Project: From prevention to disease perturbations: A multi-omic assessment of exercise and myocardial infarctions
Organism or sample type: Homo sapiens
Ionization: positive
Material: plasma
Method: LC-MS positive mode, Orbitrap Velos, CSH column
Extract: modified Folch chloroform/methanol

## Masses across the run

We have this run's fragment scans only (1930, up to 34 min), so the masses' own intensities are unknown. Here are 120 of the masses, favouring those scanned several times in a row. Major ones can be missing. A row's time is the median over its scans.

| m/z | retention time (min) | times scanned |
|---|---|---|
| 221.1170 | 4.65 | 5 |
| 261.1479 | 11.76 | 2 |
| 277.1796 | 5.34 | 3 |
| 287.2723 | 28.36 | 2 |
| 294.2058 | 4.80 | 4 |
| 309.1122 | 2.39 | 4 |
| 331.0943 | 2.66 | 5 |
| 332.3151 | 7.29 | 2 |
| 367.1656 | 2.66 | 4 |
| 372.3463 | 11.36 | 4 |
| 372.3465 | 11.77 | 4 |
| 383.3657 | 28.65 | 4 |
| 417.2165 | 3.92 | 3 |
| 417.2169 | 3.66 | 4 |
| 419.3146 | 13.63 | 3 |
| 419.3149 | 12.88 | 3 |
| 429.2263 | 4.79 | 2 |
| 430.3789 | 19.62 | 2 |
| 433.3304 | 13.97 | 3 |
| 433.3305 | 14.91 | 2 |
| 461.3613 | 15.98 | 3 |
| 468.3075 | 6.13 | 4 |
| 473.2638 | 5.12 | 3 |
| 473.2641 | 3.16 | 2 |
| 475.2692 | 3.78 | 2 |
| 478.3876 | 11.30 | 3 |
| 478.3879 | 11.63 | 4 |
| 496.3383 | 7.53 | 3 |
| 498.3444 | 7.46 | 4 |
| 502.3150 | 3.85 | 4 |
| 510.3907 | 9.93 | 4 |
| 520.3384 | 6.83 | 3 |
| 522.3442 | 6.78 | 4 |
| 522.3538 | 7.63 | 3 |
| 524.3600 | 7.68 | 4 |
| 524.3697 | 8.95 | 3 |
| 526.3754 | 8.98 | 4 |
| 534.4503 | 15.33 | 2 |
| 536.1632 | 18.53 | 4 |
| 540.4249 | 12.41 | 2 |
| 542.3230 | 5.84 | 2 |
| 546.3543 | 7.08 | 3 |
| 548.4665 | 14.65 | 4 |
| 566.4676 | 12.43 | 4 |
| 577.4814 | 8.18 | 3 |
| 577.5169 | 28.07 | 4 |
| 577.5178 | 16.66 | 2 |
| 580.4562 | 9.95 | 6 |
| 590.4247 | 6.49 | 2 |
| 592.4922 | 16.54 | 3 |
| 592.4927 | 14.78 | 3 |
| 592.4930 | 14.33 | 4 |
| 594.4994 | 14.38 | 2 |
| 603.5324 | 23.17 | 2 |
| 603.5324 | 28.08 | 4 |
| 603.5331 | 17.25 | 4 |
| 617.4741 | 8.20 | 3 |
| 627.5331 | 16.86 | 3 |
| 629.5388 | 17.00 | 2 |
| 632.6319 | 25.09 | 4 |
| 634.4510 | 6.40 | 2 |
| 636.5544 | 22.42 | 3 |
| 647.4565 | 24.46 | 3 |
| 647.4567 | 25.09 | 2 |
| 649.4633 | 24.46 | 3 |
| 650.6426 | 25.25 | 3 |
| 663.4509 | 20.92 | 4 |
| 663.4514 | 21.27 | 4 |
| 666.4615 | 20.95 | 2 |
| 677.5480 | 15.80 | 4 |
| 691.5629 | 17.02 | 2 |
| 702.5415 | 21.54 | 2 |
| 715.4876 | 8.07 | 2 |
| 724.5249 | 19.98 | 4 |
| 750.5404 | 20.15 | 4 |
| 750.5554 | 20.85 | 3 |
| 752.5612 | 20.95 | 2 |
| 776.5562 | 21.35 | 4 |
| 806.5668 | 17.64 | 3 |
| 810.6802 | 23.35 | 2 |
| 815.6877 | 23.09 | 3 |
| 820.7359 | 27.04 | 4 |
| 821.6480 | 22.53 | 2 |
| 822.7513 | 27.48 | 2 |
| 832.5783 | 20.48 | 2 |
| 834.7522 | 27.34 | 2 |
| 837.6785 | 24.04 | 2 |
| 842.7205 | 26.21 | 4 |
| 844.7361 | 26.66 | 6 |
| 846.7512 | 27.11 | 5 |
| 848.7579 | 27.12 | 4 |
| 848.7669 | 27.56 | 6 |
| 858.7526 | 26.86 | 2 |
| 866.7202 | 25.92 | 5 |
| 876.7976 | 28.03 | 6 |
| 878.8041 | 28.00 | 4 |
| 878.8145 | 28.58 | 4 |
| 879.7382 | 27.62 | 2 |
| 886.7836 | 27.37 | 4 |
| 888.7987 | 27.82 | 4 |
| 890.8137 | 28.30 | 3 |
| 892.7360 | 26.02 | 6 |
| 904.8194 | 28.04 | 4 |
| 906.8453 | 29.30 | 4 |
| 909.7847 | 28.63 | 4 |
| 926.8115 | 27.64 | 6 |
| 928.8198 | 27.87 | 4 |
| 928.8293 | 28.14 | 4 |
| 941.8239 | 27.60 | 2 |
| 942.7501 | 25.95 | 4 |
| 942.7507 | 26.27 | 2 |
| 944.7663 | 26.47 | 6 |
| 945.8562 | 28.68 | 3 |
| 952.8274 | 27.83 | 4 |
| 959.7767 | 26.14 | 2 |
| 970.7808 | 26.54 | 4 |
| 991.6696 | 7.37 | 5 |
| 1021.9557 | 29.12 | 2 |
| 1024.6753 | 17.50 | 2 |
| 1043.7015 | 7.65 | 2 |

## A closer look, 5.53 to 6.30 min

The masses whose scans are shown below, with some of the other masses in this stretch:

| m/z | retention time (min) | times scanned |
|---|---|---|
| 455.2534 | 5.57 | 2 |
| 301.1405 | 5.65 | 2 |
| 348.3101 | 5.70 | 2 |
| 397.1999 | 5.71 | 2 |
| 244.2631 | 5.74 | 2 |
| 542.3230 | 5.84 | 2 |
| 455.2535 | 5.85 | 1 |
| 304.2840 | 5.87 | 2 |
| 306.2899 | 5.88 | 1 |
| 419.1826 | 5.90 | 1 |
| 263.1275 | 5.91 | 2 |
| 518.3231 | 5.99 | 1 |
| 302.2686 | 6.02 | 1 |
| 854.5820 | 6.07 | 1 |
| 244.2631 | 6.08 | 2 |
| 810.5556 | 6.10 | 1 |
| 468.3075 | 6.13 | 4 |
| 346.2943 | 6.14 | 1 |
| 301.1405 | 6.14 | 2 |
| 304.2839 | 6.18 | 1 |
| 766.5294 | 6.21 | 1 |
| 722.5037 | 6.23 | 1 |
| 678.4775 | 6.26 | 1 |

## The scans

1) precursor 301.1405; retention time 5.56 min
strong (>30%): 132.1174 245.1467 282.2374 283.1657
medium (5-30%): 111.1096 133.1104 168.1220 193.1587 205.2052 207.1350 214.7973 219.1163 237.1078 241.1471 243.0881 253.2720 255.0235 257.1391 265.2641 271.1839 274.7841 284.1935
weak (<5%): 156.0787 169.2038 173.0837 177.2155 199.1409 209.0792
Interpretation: Best ion formula, uncertain: C16H22NaO4+. This scan alone may not settle the call.

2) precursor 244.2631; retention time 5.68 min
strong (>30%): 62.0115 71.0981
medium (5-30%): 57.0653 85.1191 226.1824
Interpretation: Ion formula C15H34NO+; adduct and structure open. This scan alone may not settle the call. Much of the strong signal is not assigned to this ion.

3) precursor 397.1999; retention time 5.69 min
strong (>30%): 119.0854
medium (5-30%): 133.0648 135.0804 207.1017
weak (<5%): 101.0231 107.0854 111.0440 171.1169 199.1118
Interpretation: Likely formula C24H28O5 ([M+H]+, ion C24H29O5+). (p = 0.76).
Peak formulas, by exact mass:
  119.0854 C9H11+
  133.0648 C9H9O+
  135.0804 C9H11O+
  199.1118 C14H15O+
  207.1017 C12H15O3+

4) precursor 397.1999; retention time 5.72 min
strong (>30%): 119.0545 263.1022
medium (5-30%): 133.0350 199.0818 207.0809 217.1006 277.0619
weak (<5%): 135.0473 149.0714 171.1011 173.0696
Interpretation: Ion formula C24H29O5+; adduct and structure open. This scan alone may not settle the call. Much of the strong signal is not assigned to this ion.

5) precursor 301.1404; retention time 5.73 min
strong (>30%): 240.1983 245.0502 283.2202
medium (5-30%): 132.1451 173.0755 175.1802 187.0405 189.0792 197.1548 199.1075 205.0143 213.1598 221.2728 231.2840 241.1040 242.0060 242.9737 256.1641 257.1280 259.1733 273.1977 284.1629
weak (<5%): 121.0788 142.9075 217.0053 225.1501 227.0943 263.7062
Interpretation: Best ion formula, uncertain: C16H22NaO4+. This scan alone may not settle the call.

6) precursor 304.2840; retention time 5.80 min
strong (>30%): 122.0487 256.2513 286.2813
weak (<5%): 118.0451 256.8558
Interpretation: Best ion formula, uncertain: C17H38NO3+. This scan alone may not settle the call. Much of the strong signal is not assigned to this ion.

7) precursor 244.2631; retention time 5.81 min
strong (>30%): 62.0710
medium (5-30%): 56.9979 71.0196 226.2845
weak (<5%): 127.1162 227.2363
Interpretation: Best ion formula, uncertain: C15H34NO+. Much of the strong signal is not assigned to this ion.

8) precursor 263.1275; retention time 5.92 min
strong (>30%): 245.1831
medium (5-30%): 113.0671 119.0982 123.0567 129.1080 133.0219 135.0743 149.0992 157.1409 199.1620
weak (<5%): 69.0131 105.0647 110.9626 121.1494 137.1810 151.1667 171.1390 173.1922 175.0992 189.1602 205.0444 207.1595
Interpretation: Ion formula C15H19O4+; adduct and structure open. This scan alone may not settle the call. Much of the strong signal is not assigned to this ion.

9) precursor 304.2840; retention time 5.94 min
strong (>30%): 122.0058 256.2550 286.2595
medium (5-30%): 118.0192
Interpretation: Best ion formula, uncertain: C17H38NO3+. This scan alone may not settle the call. Much of the strong signal is not assigned to this ion.

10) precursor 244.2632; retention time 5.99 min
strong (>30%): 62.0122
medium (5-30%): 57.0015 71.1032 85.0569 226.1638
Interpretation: Best ion formula, uncertain: C15H34NO+. Much of the strong signal is not assigned to this ion.

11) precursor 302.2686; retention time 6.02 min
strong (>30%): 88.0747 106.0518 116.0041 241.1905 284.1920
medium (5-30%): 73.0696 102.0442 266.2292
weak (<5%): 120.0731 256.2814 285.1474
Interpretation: Ion formula C17H36NO3+; adduct and structure open. This scan alone may not settle the call. Much of the strong signal is not assigned to this ion.

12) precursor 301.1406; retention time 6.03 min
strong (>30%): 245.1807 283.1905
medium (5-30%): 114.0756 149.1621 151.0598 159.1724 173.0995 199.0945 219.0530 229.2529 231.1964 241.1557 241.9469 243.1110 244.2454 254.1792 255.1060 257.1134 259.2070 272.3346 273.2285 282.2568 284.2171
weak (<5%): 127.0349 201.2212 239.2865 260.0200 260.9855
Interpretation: Best ion formula, uncertain: C16H22NaO4+. This scan alone may not settle the call.

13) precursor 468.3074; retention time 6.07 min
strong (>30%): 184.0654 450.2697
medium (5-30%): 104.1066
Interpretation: Ion formula C22H47NO7P+; adduct and structure open.

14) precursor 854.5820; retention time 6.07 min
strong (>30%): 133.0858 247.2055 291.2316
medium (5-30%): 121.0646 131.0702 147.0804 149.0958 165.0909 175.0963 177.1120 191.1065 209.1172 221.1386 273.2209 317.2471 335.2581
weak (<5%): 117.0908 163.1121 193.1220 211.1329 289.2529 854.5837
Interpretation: Tentatively CCCCCCCCCc1ccc(OCCOCCOCCOCCOCCOCCOCCOCCOCCOCCOCCOCCOCCOCCO)cc1 or a related isomer (C43H80O15, [M+NH4]+). (p = 0.52). Likely class: Phenol ethers.
Peak formulas, by exact mass:
  121.0646 C8H9O+
  131.0702 C6H11O3+
  133.0858 C6H13O3+
  147.0804 C10H11O+
  149.0958 C10H13O+
  163.1121 C11H15O+
  165.0909 C10H13O2+
  175.0963 C8H15O4+
  177.1120 C8H17O4+
  191.1065 C12H15O2+
  193.1220 C12H17O2+
  209.1172 C12H17O3+
  221.1386 C10H21O5+
  247.2055 C17H27O+
  273.2209 C19H29O+
  289.2529 C20H33O+
  291.2316 C19H31O2+
  317.2471 C21H33O2+
  335.2581 C21H35O3+
  854.5837 precursor
Structure candidates for C43H80O15 [M+NH4]+, most likely first:
  CCCCCCCCCc1ccc(OCCOCCOCCOCCOCCOCCOCCOCCOCCOCCOCCOCCOCCOCCO)cc1 23%
  CCC(C)CCC(CC)c1ccc(OCCOCCOCCOCCOCCOCCOCCOCCOCCOCCOCCOCCOCCOCCO)cc1 4%
  CCCCCCC(C)(C)c1ccc(OCCOCCOCCOCCOCCOCCOCCOCCOCCOCCOCCOCCOCCOCCO)cc1 3%
  other 70%

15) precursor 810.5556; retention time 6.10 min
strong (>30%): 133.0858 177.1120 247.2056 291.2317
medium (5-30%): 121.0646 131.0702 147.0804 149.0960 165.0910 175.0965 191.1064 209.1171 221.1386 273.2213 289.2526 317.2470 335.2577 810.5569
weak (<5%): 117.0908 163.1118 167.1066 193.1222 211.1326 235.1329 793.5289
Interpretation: Tentatively CCCCCCCCCc1ccc(OCCOCCOCCOCCOCCOCCOCCOCCOCCOCCOCCOCCOCCO)cc1 or a related isomer (C41H76O14, [M+NH4]+). (p = 0.53).
Peak formulas, by exact mass:
  121.0646 C8H9O+
  131.0702 C6H11O3+
  133.0858 C6H13O3+
  147.0804 C10H11O+
  149.0960 C10H13O+
  165.0910 C10H13O2+
  175.0965 C8H15O4+
  177.1120 C8H17O4+
  191.1064 C12H15O2+
  193.1222 C12H17O2+
  209.1171 C12H17O3+
  211.1326 C12H19O3+
  221.1386 C10H21O5+
  247.2056 C17H27O+
  273.2213 C19H29O+
  289.2526 C20H33O+
  291.2317 C19H31O2+
  317.2470 C21H33O2+
  335.2577 C21H35O3+
  810.5569 precursor
Structure candidates for C41H76O14 [M+NH4]+, most likely first:
  CCCCCCCCCc1ccc(OCCOCCOCCOCCOCCOCCOCCOCCOCCOCCOCCOCCOCCO)cc1 38%
  CCC(C)CCC(CC)c1ccc(OCCOCCOCCOCCOCCOCCOCCOCCOCCOCCOCCOCCOCCO)cc1 6%
  CCCCCCC(C)(C)c1ccc(OCCOCCOCCOCCOCCOCCOCCOCCOCCOCCOCCOCCOCCO)cc1 5%
  CCCCCC(C)(CC)c1ccc(OCCOCCOCCOCCOCCOCCOCCOCCOCCOCCOCCOCCOCCO)cc1 4%
  other 47%

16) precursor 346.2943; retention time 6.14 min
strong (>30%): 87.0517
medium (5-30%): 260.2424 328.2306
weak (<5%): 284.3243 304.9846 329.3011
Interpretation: Best ion formula, uncertain: C19H40NO4+. This scan alone may not settle the call.

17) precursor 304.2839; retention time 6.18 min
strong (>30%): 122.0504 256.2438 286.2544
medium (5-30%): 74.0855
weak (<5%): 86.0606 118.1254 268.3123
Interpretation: Best ion formula, uncertain: C17H38NO3+. This scan alone may not settle the call. Much of the strong signal is not assigned to this ion.

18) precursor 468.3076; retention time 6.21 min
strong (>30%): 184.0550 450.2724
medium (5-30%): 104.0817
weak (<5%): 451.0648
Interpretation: Ion formula C22H47NO7P+; adduct and structure open. (p = 0.90) Likely class: Glycerophospholipids. This scan alone may not settle the call.

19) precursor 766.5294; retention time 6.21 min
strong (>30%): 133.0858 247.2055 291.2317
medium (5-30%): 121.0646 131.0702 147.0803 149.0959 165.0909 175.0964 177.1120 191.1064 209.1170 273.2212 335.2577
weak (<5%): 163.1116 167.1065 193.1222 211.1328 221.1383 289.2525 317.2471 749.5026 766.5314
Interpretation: Tentatively CCCCCCCCCc1ccc(OCCOCCOCCOCCOCCOCCOCCOCCOCCOCCOCCOCCO)cc1 or a related isomer (C39H72O13, [M+NH4]+). (p = 0.53).
Peak formulas, by exact mass:
  121.0646 C8H9O+
  131.0702 C6H11O3+
  133.0858 C6H13O3+
  147.0803 C10H11O+
  149.0959 C10H13O+
  165.0909 C10H13O2+
  175.0964 C8H15O4+
  177.1120 C8H17O4+
  191.1064 C12H15O2+
  193.1222 C12H17O2+
  209.1170 C12H17O3+
  211.1328 C12H19O3+
  221.1383 C10H21O5+
  247.2055 C17H27O+
  273.2212 C19H29O+
  289.2525 C20H33O+
  291.2317 C19H31O2+
  317.2471 C21H33O2+
  335.2577 C21H35O3+
  766.5314 precursor
Structure candidates for C39H72O13 [M+NH4]+, most likely first:
  CCCCCCCCCc1ccc(OCCOCCOCCOCCOCCOCCOCCOCCOCCOCCOCCOCCO)cc1 36%
  CCC(C)CCC(CC)c1ccc(OCCOCCOCCOCCOCCOCCOCCOCCOCCOCCOCCOCCO)cc1 4%
  CCCCCCC(C)(C)c1ccc(OCCOCCOCCOCCOCCOCCOCCOCCOCCOCCOCCOCCO)cc1 3%
  other 57%

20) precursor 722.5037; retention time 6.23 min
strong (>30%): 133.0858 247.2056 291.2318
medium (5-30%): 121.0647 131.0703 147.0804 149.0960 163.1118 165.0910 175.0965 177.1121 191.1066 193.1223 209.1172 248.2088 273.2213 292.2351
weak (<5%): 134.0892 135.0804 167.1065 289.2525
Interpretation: Tentatively CCCCCCCCCc1ccc(OCCOCCOCCOCCOCCOCCOCCOCCOCCOCCOCCO)cc1 or a related isomer (C37H68O12, [M+NH4]+). (p = 0.53).
Peak formulas, by exact mass:
  121.0647 C8H9O+
  131.0703 C6H11O3+
  133.0858 C6H13O3+
  147.0804 C10H11O+
  149.0960 C10H13O+
  163.1118 C11H15O+
  165.0910 C10H13O2+
  175.0965 C8H15O4+
  177.1121 C8H17O4+
  191.1066 C12H15O2+
  193.1223 C12H17O2+
  209.1172 C12H17O3+
  247.2056 C17H27O+
  273.2213 C19H29O+
  289.2525 C20H33O+
  291.2318 C19H31O2+
Structure candidates for C37H68O12 [M+NH4]+, most likely first:
  CCCCCCCCCc1ccc(OCCOCCOCCOCCOCCOCCOCCOCCOCCOCCOCCO)cc1 39%
  CCCCCCC(C)(C)c1ccc(OCCOCCOCCOCCOCCOCCOCCOCCOCCOCCOCCO)cc1 5%
  CCC(C)CCC(CC)c1ccc(OCCOCCOCCOCCOCCOCCOCCOCCOCCOCCOCCO)cc1 5%
  CCCCCC(C)(CC)c1ccc(OCCOCCOCCOCCOCCOCCOCCOCCOCCOCCOCCO)cc1 4%
  other 47%

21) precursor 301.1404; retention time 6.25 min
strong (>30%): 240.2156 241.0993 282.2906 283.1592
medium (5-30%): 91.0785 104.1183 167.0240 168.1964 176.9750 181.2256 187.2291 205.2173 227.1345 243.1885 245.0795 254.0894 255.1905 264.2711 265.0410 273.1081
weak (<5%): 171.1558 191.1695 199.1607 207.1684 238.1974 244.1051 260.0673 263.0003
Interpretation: Best ion formula, uncertain: C16H22NaO4+.

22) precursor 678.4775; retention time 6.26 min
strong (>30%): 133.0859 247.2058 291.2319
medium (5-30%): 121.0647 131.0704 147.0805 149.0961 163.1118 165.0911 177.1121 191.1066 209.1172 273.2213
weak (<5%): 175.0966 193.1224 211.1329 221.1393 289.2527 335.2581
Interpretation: Tentatively CCCCCCCCCc1ccc(OCCOCCOCCOCCOCCOCCOCCOCCOCCOCCO)cc1 or a related isomer (C35H64O11, [M+NH4]+). (p = 0.53).
Peak formulas, by exact mass:
  121.0647 C8H9O+
  131.0704 C6H11O3+
  133.0859 C6H13O3+
  147.0805 C10H11O+
  149.0961 C10H13O+
  163.1118 C11H15O+
  165.0911 C10H13O2+
  175.0966 C8H15O4+
  177.1121 C8H17O4+
  191.1066 C12H15O2+
  193.1224 C12H17O2+
  209.1172 C12H17O3+
  247.2058 C17H27O+
  273.2213 C19H29O+
  291.2319 C19H31O2+
  335.2581 C21H35O3+
Structure candidates for C35H64O11 [M+NH4]+, most likely first:
  CCCCCCCCCc1ccc(OCCOCCOCCOCCOCCOCCOCCOCCOCCOCCO)cc1 34%
  CC(C)CC(C)CC(C)c1ccc(OCCOCCOCCOCCOCCOCCOCCOCCOCCOCCO)cc1 6%
  CCC(C)CCC(CC)c1ccc(OCCOCCOCCOCCOCCOCCOCCOCCOCCOCCO)cc1 6%
  CCCCCCC(C)(C)c1ccc(OCCOCCOCCOCCOCCOCCOCCOCCOCCOCCO)cc1 4%
  CC(C)CCCCCCc1ccc(OCCOCCOCCOCCOCCOCCOCCOCCOCCOCCO)cc1 3%
  other 47%

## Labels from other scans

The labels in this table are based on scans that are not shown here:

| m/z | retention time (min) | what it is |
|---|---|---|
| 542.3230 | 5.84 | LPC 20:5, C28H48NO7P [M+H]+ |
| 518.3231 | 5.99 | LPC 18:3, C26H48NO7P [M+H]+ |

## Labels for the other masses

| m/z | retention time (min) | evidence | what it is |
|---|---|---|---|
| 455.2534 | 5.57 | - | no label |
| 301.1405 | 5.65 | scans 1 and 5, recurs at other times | tentatively C16H22NaO4+ (perhaps background, or a peak's tail) |
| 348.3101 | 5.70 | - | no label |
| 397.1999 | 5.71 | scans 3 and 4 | probably C24H28O5 [M+H]+ |
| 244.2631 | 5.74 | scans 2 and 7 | probably C15H34NO+ (the spectrum may be mixed) |
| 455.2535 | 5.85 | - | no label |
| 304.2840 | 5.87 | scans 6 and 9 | tentatively C17H38NO3+ (the spectrum may be mixed) |
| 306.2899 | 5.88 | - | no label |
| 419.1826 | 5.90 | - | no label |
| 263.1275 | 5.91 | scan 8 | probably C15H19O4+ (the spectrum may be mixed) |
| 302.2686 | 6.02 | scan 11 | probably C17H36NO3+ (the spectrum may be mixed) |
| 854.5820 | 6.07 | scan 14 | tentatively CCCCCCCCCc1ccc(OCCOCCOCCOCCOCCOCCOCCOCCOCCOCCOCCOCCOCCOCCO)cc1 or an isomer, C43H80O15 [M+NH4]+, usually a lab contaminant |
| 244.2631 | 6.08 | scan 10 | tentatively C15H34NO+ (the spectrum may be mixed) |
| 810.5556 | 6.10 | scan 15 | tentatively CCCCCCCCCc1ccc(OCCOCCOCCOCCOCCOCCOCCOCCOCCOCCOCCOCCOCCO)cc1 or an isomer, C41H76O14 [M+NH4]+, usually a lab contaminant |
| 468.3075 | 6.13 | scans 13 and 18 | probably C22H47NO7P+ |
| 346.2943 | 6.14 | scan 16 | tentatively C19H40NO4+ |
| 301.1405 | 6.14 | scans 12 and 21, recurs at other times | tentatively C16H22NaO4+ (perhaps background, or a peak's tail) |
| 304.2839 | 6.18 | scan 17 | tentatively C17H38NO3+ (the spectrum may be mixed) |
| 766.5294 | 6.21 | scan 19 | tentatively CCCCCCCCCc1ccc(OCCOCCOCCOCCOCCOCCOCCOCCOCCOCCOCCOCCO)cc1 or an isomer, C39H72O13 [M+NH4]+, usually a lab contaminant |
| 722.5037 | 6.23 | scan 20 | tentatively CCCCCCCCCc1ccc(OCCOCCOCCOCCOCCOCCOCCOCCOCCOCCOCCO)cc1 or an isomer, C37H68O12 [M+NH4]+, usually a lab contaminant |
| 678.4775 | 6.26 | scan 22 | tentatively CCCCCCCCCc1ccc(OCCOCCOCCOCCOCCOCCOCCOCCOCCOCCO)cc1 or an isomer, C35H64O11 [M+NH4]+, usually a lab contaminant |